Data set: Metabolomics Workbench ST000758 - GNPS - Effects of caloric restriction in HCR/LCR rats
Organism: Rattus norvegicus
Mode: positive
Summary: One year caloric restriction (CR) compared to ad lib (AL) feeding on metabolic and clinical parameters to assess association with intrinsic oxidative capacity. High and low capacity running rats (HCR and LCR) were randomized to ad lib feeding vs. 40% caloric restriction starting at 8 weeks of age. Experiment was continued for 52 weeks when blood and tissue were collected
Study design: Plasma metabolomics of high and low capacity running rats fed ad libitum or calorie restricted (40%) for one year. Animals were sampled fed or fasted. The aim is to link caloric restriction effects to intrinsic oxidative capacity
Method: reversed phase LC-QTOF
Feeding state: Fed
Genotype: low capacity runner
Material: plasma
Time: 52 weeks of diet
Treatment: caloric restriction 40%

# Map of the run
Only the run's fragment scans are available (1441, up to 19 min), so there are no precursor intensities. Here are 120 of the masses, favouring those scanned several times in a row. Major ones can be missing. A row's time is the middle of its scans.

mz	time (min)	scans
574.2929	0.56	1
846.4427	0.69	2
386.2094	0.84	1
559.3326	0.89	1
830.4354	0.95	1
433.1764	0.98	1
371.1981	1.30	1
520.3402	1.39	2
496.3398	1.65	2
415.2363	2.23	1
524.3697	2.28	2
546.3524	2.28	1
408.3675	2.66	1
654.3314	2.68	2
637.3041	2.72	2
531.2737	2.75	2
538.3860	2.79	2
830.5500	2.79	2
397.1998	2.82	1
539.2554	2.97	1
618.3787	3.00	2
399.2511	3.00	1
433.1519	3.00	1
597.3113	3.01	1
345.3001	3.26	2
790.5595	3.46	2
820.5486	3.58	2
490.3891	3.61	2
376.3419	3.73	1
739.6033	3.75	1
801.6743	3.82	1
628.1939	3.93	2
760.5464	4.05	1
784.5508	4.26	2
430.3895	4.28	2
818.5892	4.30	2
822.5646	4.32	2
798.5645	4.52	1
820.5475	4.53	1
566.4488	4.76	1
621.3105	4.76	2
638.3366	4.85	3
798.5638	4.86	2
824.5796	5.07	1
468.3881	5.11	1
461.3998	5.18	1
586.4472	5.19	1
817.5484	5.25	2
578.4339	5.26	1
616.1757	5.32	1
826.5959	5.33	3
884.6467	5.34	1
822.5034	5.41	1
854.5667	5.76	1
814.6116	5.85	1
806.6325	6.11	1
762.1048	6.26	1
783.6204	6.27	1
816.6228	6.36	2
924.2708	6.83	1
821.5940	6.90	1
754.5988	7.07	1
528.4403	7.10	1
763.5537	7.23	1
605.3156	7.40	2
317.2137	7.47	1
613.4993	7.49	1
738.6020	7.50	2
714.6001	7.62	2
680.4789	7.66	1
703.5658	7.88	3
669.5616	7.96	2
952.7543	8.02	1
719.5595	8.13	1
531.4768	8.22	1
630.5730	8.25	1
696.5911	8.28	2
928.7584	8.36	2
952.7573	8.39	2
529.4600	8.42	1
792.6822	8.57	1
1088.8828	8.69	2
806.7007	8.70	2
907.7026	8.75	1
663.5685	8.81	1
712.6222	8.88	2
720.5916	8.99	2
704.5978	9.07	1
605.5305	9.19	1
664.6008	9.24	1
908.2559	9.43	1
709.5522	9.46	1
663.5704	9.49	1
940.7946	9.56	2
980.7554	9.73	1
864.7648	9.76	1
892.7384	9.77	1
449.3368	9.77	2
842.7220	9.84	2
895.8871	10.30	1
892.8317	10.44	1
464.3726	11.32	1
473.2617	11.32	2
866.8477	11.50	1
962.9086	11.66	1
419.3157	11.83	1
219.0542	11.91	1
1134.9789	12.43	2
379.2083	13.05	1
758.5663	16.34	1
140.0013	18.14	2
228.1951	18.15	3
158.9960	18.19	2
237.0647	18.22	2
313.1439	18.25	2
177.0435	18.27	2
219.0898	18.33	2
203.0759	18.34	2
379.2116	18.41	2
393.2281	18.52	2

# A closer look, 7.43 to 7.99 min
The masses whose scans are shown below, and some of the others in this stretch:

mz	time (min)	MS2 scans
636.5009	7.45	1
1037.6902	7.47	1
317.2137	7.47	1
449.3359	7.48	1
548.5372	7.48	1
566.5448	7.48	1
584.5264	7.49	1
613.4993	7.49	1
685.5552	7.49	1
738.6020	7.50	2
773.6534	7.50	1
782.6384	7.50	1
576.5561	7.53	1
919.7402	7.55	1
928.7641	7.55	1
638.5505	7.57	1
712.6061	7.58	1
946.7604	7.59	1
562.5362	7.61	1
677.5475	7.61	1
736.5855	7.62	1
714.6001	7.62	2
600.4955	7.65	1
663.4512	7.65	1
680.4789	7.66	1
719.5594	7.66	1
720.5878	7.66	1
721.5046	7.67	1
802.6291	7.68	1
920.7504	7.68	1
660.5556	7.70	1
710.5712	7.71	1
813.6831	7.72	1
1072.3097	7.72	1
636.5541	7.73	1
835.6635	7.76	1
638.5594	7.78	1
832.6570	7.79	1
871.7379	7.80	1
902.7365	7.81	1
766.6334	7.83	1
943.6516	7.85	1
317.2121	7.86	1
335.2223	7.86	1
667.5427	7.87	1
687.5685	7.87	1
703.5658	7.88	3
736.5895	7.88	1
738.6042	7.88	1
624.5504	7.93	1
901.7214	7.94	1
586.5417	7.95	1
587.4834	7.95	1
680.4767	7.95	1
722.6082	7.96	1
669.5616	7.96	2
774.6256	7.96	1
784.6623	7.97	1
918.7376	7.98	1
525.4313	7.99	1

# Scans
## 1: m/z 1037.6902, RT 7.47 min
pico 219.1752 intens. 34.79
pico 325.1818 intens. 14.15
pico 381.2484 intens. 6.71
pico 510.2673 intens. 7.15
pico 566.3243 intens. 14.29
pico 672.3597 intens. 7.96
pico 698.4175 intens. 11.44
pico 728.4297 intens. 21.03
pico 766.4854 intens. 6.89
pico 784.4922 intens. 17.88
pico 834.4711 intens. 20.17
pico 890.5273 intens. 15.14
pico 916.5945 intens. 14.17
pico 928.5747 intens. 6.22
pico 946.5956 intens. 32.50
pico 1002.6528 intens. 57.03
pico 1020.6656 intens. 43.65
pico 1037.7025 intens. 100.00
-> Losses from the precursor: NH3 to 1020.6656, H2O + NH3 to 1002.6528.

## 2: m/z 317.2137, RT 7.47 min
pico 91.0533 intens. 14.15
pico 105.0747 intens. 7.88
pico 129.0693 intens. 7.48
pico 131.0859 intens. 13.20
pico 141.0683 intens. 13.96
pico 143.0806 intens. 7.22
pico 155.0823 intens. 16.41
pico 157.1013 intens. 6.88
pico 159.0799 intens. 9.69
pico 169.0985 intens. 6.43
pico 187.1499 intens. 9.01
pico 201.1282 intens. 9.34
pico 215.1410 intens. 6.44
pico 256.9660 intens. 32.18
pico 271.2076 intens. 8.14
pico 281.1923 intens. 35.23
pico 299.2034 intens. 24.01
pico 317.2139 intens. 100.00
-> Losses from the precursor: H2O to 299.2034, 2 H2O to 281.1923.

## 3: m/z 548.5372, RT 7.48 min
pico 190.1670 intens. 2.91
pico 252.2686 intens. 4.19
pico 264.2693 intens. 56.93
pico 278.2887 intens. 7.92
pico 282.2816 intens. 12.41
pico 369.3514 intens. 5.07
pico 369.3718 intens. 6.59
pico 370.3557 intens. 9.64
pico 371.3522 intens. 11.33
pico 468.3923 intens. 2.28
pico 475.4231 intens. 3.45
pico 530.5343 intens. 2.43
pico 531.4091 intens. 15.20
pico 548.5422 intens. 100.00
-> The ion is C36H70NO2+. Class: Sphingolipids. This scan alone may not settle the call.

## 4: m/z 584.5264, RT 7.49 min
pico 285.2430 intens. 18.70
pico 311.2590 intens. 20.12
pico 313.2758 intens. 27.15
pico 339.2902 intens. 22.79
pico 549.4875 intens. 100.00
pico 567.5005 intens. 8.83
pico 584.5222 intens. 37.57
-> Lipid: DG 32:1 (C35H66O5, [M+NH4]+). Sum composition; the individual chains are not resolved.

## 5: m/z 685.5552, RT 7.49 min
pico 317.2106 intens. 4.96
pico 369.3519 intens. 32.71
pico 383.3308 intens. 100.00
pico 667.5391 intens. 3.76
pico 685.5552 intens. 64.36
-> Best ion formula, uncertain: C47H73O3+. Another ion of the same compound would help confirm this.

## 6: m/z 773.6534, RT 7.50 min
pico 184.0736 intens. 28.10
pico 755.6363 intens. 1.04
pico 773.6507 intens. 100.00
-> SM 39:1;O2, C44H89N2O6P, [M+H]+; sphingomyelin by its class-specific fragments. Sum composition; the individual chains are not resolved.

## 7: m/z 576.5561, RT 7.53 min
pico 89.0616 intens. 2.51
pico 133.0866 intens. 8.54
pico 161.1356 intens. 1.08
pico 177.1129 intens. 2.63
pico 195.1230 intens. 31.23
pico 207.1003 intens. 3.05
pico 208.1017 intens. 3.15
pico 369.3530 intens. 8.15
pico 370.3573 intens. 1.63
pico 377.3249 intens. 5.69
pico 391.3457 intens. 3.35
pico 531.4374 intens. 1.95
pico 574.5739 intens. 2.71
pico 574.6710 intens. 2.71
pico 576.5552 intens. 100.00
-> Ion C34H74NO5+, likely [M+NH4]+ of C34H70O5; structure open. This scan alone may not settle the call.
Structure candidates for C34H70O5 [M+NH4]+, most likely first: CCCCCCCCCCCCCCCCCCCCCCCCCCOCCOCCOCCOCCO (in silico), p=12%; CCCCCCCCCCCCCOCCOCCOCCOCCOCCCCCCCCCCCCC, p=5%; not listed, p=83%

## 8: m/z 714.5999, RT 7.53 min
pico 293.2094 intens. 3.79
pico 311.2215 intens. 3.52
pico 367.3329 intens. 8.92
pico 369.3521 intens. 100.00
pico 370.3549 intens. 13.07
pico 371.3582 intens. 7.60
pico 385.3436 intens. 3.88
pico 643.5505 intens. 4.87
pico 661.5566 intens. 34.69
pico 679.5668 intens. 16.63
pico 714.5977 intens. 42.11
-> A weak lead: CE 18:2;O3, C45H76O5, [M+NH4]+.

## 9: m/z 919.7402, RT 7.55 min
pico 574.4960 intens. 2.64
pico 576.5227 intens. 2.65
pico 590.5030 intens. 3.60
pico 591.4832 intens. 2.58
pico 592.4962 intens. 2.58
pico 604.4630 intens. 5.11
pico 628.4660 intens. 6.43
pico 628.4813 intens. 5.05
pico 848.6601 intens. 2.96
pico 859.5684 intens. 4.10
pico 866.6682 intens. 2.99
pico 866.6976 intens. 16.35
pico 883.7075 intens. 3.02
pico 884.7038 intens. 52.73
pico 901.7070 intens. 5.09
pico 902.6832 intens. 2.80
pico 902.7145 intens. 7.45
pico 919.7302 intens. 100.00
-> Best ion formula, uncertain: C55H100NO9+. The selected precursor is its M+1 isotope peak.

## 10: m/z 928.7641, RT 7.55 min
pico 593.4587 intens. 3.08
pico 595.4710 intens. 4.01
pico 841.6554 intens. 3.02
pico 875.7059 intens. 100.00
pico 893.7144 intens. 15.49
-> Best ion formula, uncertain: C57H102NO8+.

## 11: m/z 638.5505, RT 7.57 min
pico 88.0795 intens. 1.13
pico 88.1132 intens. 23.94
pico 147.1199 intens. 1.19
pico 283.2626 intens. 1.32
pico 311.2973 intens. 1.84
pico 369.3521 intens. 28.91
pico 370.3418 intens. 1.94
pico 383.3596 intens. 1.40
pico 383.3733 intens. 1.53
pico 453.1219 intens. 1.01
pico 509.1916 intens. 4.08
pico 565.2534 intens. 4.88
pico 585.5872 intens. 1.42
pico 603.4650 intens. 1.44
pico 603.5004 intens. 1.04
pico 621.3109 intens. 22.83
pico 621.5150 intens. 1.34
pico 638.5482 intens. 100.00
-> The ion is C42H72NO3+. Class: Steroids and steroid derivatives.

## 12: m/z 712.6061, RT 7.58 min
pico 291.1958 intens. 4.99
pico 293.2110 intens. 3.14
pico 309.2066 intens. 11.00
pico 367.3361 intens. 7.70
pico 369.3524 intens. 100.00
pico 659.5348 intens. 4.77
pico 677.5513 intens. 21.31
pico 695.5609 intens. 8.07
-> A weak lead: CE 22:7, C49H74O2, [M+NH4]+.

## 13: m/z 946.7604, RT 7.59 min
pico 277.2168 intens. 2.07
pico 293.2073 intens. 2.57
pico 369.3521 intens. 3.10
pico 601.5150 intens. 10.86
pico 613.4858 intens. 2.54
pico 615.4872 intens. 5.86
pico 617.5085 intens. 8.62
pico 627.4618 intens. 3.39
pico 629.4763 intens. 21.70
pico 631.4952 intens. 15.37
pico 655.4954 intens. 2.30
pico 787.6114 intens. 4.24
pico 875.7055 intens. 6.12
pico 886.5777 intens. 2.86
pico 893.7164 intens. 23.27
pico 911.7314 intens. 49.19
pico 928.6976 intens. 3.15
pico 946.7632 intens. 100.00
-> Best ion formula, uncertain: C57H102NO9+. The selected precursor is its M+2 isotope peak.

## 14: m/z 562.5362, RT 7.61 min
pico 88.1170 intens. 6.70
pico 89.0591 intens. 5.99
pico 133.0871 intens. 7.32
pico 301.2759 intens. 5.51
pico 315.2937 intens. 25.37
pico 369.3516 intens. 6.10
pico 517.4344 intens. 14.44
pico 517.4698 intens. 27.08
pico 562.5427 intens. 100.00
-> Small ions: 133.0871 C6H13O3+, 89.0591 C4H9O2+. Commonly read as 133.0871 (polyethylene glycol unit), 89.0591 (polyethylene glycol unit), though other structures fit.

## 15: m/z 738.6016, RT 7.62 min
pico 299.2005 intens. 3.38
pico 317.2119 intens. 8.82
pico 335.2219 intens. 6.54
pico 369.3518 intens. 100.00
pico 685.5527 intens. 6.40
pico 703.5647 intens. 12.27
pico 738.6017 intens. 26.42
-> [M+NH4]+ of C47H76O5; a weak lead is CCCCCC(O)C=CC1C(O)CC(=O)C1CC=CCCCC(=O)OC1CCC2(C)C(=CCC3C2CCC2(C)C(C(C)CCCC(C)C)CCC32)C1 or something close to it. Class: Steroids and steroid derivatives.
Structure candidates for C47H76O5 [M+NH4]+, most likely first: CCCCCC(O)C=CC1C(O)CC(=O)C1CC=CCCCC(=O)OC1CCC2(C)C(=CCC3C2CCC2(C)C(C(C)CCCC(C)C)CCC32)C1, p=30%; not listed, p=70%

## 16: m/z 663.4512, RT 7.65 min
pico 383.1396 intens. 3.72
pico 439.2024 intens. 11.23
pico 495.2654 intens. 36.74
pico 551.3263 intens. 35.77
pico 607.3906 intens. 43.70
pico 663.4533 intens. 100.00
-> [M+H]+ of Tris(2,4-di-tert-butylphenyl)phosphate (C42H63O4P); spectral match. CC(C)(C)c1ccc(OP(=O)(Oc2ccc(C(C)(C)C)cc2C(C)(C)C)Oc2ccc(C(C)(C)C)cc2C(C)(C)C)c(C(C)(C)C)c1

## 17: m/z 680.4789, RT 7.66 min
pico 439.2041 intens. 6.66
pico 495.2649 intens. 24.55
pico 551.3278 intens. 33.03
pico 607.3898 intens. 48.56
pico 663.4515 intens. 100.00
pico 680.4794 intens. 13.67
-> Elutes with scan 16, and together they fit one molecule, C42H63O4P, as [M+H]+ there and [M+NH4]+ here. That would make the ion C42H67NO4P+.

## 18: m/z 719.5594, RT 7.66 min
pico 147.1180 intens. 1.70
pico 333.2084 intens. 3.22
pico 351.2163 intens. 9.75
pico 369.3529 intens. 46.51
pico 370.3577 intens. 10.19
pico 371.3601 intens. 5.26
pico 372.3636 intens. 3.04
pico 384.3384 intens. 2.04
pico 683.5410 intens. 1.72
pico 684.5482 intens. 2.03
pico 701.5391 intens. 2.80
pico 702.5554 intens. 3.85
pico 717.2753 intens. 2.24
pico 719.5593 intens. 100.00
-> Comes out with scan 8, and the two masses fit one molecule, C45H76O5, as [M+NH4]+ there and [M+Na]+ here. From this scan alone: Best ion formula, uncertain: C47H75O5+. Another ion of the same compound would help confirm this.

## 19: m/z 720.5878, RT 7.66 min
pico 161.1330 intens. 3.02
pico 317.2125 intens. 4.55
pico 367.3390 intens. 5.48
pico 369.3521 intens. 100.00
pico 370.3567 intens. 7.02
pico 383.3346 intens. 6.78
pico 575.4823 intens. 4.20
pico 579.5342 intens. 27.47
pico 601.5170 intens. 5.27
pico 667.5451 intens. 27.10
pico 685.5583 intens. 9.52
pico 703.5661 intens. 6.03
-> Tentatively CCCCCC(O)C=CC1C(=O)C=CC1CC=CCCCC(=O)OC1CCC2(C)C(=CCC3C2CCC2(C)C(C(C)CCCC(C)C)CCC32)C1 (C47H74O4, [M+NH4]+).
Structure candidates for C47H74O4 [M+NH4]+, most likely first: CCCCCC(O)C=CC1C(=O)C=CC1CC=CCCCC(=O)OC1CCC2(C)C(=CCC3C2CCC2(C)C(C(C)CCCC(C)C)CCC32)C1, p=63%; not listed, p=37%

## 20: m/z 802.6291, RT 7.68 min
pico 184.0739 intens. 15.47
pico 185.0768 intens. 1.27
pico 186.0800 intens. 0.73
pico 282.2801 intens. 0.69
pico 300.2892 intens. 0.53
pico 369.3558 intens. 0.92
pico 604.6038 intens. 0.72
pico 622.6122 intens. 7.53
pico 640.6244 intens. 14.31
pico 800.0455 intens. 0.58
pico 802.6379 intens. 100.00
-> Lipid: PC 37:1 (C45H88NO8P, [M+H]+). Sum composition; the individual chains are not resolved.

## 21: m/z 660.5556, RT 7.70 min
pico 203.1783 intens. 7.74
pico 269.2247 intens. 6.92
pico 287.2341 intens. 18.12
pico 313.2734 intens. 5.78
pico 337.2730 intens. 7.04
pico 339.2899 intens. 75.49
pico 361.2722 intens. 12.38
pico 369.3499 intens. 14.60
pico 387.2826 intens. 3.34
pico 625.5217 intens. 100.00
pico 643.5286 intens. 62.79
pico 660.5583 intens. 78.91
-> Ion C41H74NO5+, likely [M+NH4]+ of C41H70O5; structure open. Class: Glycerolipids.

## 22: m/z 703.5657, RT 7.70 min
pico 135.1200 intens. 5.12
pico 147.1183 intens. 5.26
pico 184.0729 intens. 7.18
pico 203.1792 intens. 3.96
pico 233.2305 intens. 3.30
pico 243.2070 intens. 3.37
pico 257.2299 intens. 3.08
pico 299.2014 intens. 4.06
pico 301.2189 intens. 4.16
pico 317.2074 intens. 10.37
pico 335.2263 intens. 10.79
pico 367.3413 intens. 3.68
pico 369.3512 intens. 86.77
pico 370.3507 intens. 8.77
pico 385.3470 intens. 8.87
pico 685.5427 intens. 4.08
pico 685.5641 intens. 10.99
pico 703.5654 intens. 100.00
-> Best ion formula, uncertain: C47H75O4+. Class: Steroids and steroid derivatives. This scan alone may not settle the call.

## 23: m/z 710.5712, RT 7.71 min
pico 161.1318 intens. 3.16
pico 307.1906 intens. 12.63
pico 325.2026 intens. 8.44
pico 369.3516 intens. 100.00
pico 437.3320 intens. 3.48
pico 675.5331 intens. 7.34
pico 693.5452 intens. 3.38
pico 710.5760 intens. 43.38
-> Best ion formula, uncertain: C45H76NO5+.

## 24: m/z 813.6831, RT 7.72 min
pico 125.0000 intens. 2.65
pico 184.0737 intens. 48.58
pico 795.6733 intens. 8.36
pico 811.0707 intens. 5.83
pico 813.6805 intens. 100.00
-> Lipid: SM 42:2;O2 (C47H93N2O6P, [M+H]+). Sum composition; the individual chains are not resolved.

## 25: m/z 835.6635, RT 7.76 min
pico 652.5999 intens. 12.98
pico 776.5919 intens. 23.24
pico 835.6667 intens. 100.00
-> Appears at about the same time as scan 24, and together they fit one molecule, C47H93N2O6P, as [M+H]+ there and [M+Na]+ here. [M+Na]+ of SM 42:2;O2, C47H93N2O6P.

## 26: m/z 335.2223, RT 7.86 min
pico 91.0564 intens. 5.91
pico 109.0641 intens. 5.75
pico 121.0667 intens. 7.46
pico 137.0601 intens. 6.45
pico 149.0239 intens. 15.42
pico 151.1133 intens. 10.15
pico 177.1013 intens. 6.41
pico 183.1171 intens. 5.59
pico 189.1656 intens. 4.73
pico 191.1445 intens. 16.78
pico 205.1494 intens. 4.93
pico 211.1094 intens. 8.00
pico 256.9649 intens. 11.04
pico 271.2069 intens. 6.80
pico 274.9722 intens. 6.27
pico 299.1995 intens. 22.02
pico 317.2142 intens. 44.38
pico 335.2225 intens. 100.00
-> Best ion formula, uncertain: C20H31O4+.

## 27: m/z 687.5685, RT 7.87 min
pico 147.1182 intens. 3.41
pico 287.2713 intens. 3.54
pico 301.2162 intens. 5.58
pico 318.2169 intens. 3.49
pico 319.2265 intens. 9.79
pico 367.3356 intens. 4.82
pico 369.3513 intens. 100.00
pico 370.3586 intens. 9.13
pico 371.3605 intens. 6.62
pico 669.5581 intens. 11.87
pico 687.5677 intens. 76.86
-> Ranked ion formulas (unconfirmed): C45H76NaO3+, score 0.22. Losses from the precursor: H2O to 669.5581.

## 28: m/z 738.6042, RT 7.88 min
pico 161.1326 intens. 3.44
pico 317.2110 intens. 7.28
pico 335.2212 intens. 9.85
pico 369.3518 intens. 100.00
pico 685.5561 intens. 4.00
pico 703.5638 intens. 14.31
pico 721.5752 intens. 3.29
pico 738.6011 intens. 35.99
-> [M+NH4]+ of C47H76O5; a weak lead is CCCCCC(O)C=CC1C(O)CC(=O)C1CC=CCCCC(=O)OC1CCC2(C)C(=CCC3C2CCC2(C)C(C(C)CCCC(C)C)CCC32)C1 or something close to it.
Structure candidates for C47H76O5 [M+NH4]+, most likely first: CCCCCC(O)C=CC1C(O)CC(=O)C1CC=CCCCC(=O)OC1CCC2(C)C(=CCC3C2CCC2(C)C(C(C)CCCC(C)C)CCC32)C1, p=30%; not listed, p=70%

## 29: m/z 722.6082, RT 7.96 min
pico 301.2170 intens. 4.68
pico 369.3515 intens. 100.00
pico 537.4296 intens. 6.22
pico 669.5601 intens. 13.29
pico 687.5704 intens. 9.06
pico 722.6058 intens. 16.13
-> [M+NH4]+ of CE 20:4;O2, C47H76O4.

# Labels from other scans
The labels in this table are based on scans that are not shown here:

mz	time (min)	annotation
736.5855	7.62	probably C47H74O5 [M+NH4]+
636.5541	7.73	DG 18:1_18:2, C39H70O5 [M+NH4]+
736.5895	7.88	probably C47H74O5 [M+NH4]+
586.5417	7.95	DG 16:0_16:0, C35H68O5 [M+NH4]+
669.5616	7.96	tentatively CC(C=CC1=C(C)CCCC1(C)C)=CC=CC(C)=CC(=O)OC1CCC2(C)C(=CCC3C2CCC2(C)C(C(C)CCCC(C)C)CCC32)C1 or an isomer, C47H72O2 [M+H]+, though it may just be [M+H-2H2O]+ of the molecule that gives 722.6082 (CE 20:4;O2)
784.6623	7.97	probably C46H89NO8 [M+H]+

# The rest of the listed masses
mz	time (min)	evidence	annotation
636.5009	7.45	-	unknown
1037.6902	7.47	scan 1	unknown
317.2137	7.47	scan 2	unknown
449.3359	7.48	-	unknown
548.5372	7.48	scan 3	probably C36H70NO2+
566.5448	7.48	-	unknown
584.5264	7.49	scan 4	DG 32:1, C35H66O5 [M+NH4]+
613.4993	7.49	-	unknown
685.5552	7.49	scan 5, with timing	probably [M+H-2H2O]+ of the molecule that gives 738.6020 (C47H76O5)
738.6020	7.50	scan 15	tentatively CCCCCC(O)C=CC1C(O)CC(=O)C1CC=CCCCC(=O)OC1CCC2(C)C(=CCC3C2CCC2(C)C(C(C)CCCC(C)C)CCC32)C1 or an isomer, C47H76O5 [M+NH4]+
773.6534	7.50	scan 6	SM 39:1;O2, C44H89N2O6P [M+H]+
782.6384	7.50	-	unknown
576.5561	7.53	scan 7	probably C34H70O5 [M+NH4]+
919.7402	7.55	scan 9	perhaps an isotope peak of C55H100NO9+
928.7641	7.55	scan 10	tentatively C57H102NO8+
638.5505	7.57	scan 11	C42H72NO3+
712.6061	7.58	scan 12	tentatively CE 22:7, C49H74O2 [M+NH4]+
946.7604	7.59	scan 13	perhaps an isotope peak of C57H102NO9+
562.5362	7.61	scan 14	unknown
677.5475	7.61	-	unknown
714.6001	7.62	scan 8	tentatively CE 18:2;O3, C45H76O5 [M+NH4]+
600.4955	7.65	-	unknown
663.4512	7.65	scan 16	putatively Tris(2,4-di-tert-butylphenyl)phosphate, C42H63O4P [M+H]+, usually a lab contaminant
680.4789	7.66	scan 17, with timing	probably [M+NH4]+ of the molecule that gives 663.4512 (putatively Tris(2,4-di-tert-butylphenyl)phosphate), usually a lab contaminant
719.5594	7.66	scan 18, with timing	tentatively C47H75O5+, though it may just be [M+Na]+ of the molecule that gives 714.6001 (tentatively CE 18:2;O3)
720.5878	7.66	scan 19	tentatively CCCCCC(O)C=CC1C(=O)C=CC1CC=CCCCC(=O)OC1CCC2(C)C(=CCC3C2CCC2(C)C(C(C)CCCC(C)C)CCC32)C1, C47H74O4 [M+NH4]+
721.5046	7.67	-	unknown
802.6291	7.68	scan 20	PC 37:1, C45H88NO8P [M+H]+
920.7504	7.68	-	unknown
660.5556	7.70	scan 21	probably C41H70O5 [M+NH4]+
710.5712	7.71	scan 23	tentatively C45H76NO5+
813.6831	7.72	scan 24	SM 42:2;O2, C47H93N2O6P [M+H]+
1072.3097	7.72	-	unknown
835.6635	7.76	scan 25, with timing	probably [M+Na]+ of the molecule that gives 813.6831 (SM 42:2;O2)
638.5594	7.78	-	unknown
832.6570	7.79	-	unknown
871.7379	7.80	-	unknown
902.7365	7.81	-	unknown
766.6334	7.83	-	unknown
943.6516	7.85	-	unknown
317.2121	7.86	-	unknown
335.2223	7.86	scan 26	tentatively C20H31O4+
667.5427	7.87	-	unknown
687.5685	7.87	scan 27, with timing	probably [M+H-H2O]+ of the molecule that gives 722.6082 (CE 20:4;O2)
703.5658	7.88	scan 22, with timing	probably [M+H-H2O]+ of the molecule that gives 738.6042 (C47H76O5)
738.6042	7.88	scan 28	tentatively CCCCCC(O)C=CC1C(O)CC(=O)C1CC=CCCCC(=O)OC1CCC2(C)C(=CCC3C2CCC2(C)C(C(C)CCCC(C)C)CCC32)C1 or an isomer, C47H76O5 [M+NH4]+
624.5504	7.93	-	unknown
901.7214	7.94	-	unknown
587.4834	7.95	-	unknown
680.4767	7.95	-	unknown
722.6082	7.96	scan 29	CE 20:4;O2, C47H76O4 [M+NH4]+
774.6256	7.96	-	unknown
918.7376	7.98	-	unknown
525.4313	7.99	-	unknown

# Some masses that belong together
- At 7.50 min, 2 masses probably come from one molecule, tentatively CCCCCC(O)C=CC1C(O)CC(=O)C1CC=CCCCC(=O)OC1CCC2(C)C(=CCC3C2CCC2(C)C(C(C)CCCC(C)C)CCC32)C1 or an isomer (C47H76O5): 738.6020 [M+NH4]+ and 685.5552 [M+H-2H2O]+.
- At 7.65 min, 2 masses probably come from one molecule, putatively Tris(2,4-di-tert-butylphenyl)phosphate (C42H63O4P), usually a lab contaminant: 663.4512 [M+H]+ and 680.4789 [M+NH4]+.
- At 7.72 min, 2 masses probably come from one molecule, SM 42:2;O2 (C47H93N2O6P): 813.6831 [M+H]+ and 835.6635 [M+Na]+.
- At 7.88 min, 2 masses probably come from one molecule, tentatively CCCCCC(O)C=CC1C(O)CC(=O)C1CC=CCCCC(=O)OC1CCC2(C)C(=CCC3C2CCC2(C)C(C(C)CCCC(C)C)CCC32)C1 or an isomer (C47H76O5): 738.6042 [M+NH4]+ and 703.5658 [M+H-H2O]+.
- At 7.96 min, 2 masses probably come from one molecule, CE 20:4;O2 (C47H76O4): 722.6082 [M+NH4]+ and 687.5685 [M+H-H2O]+.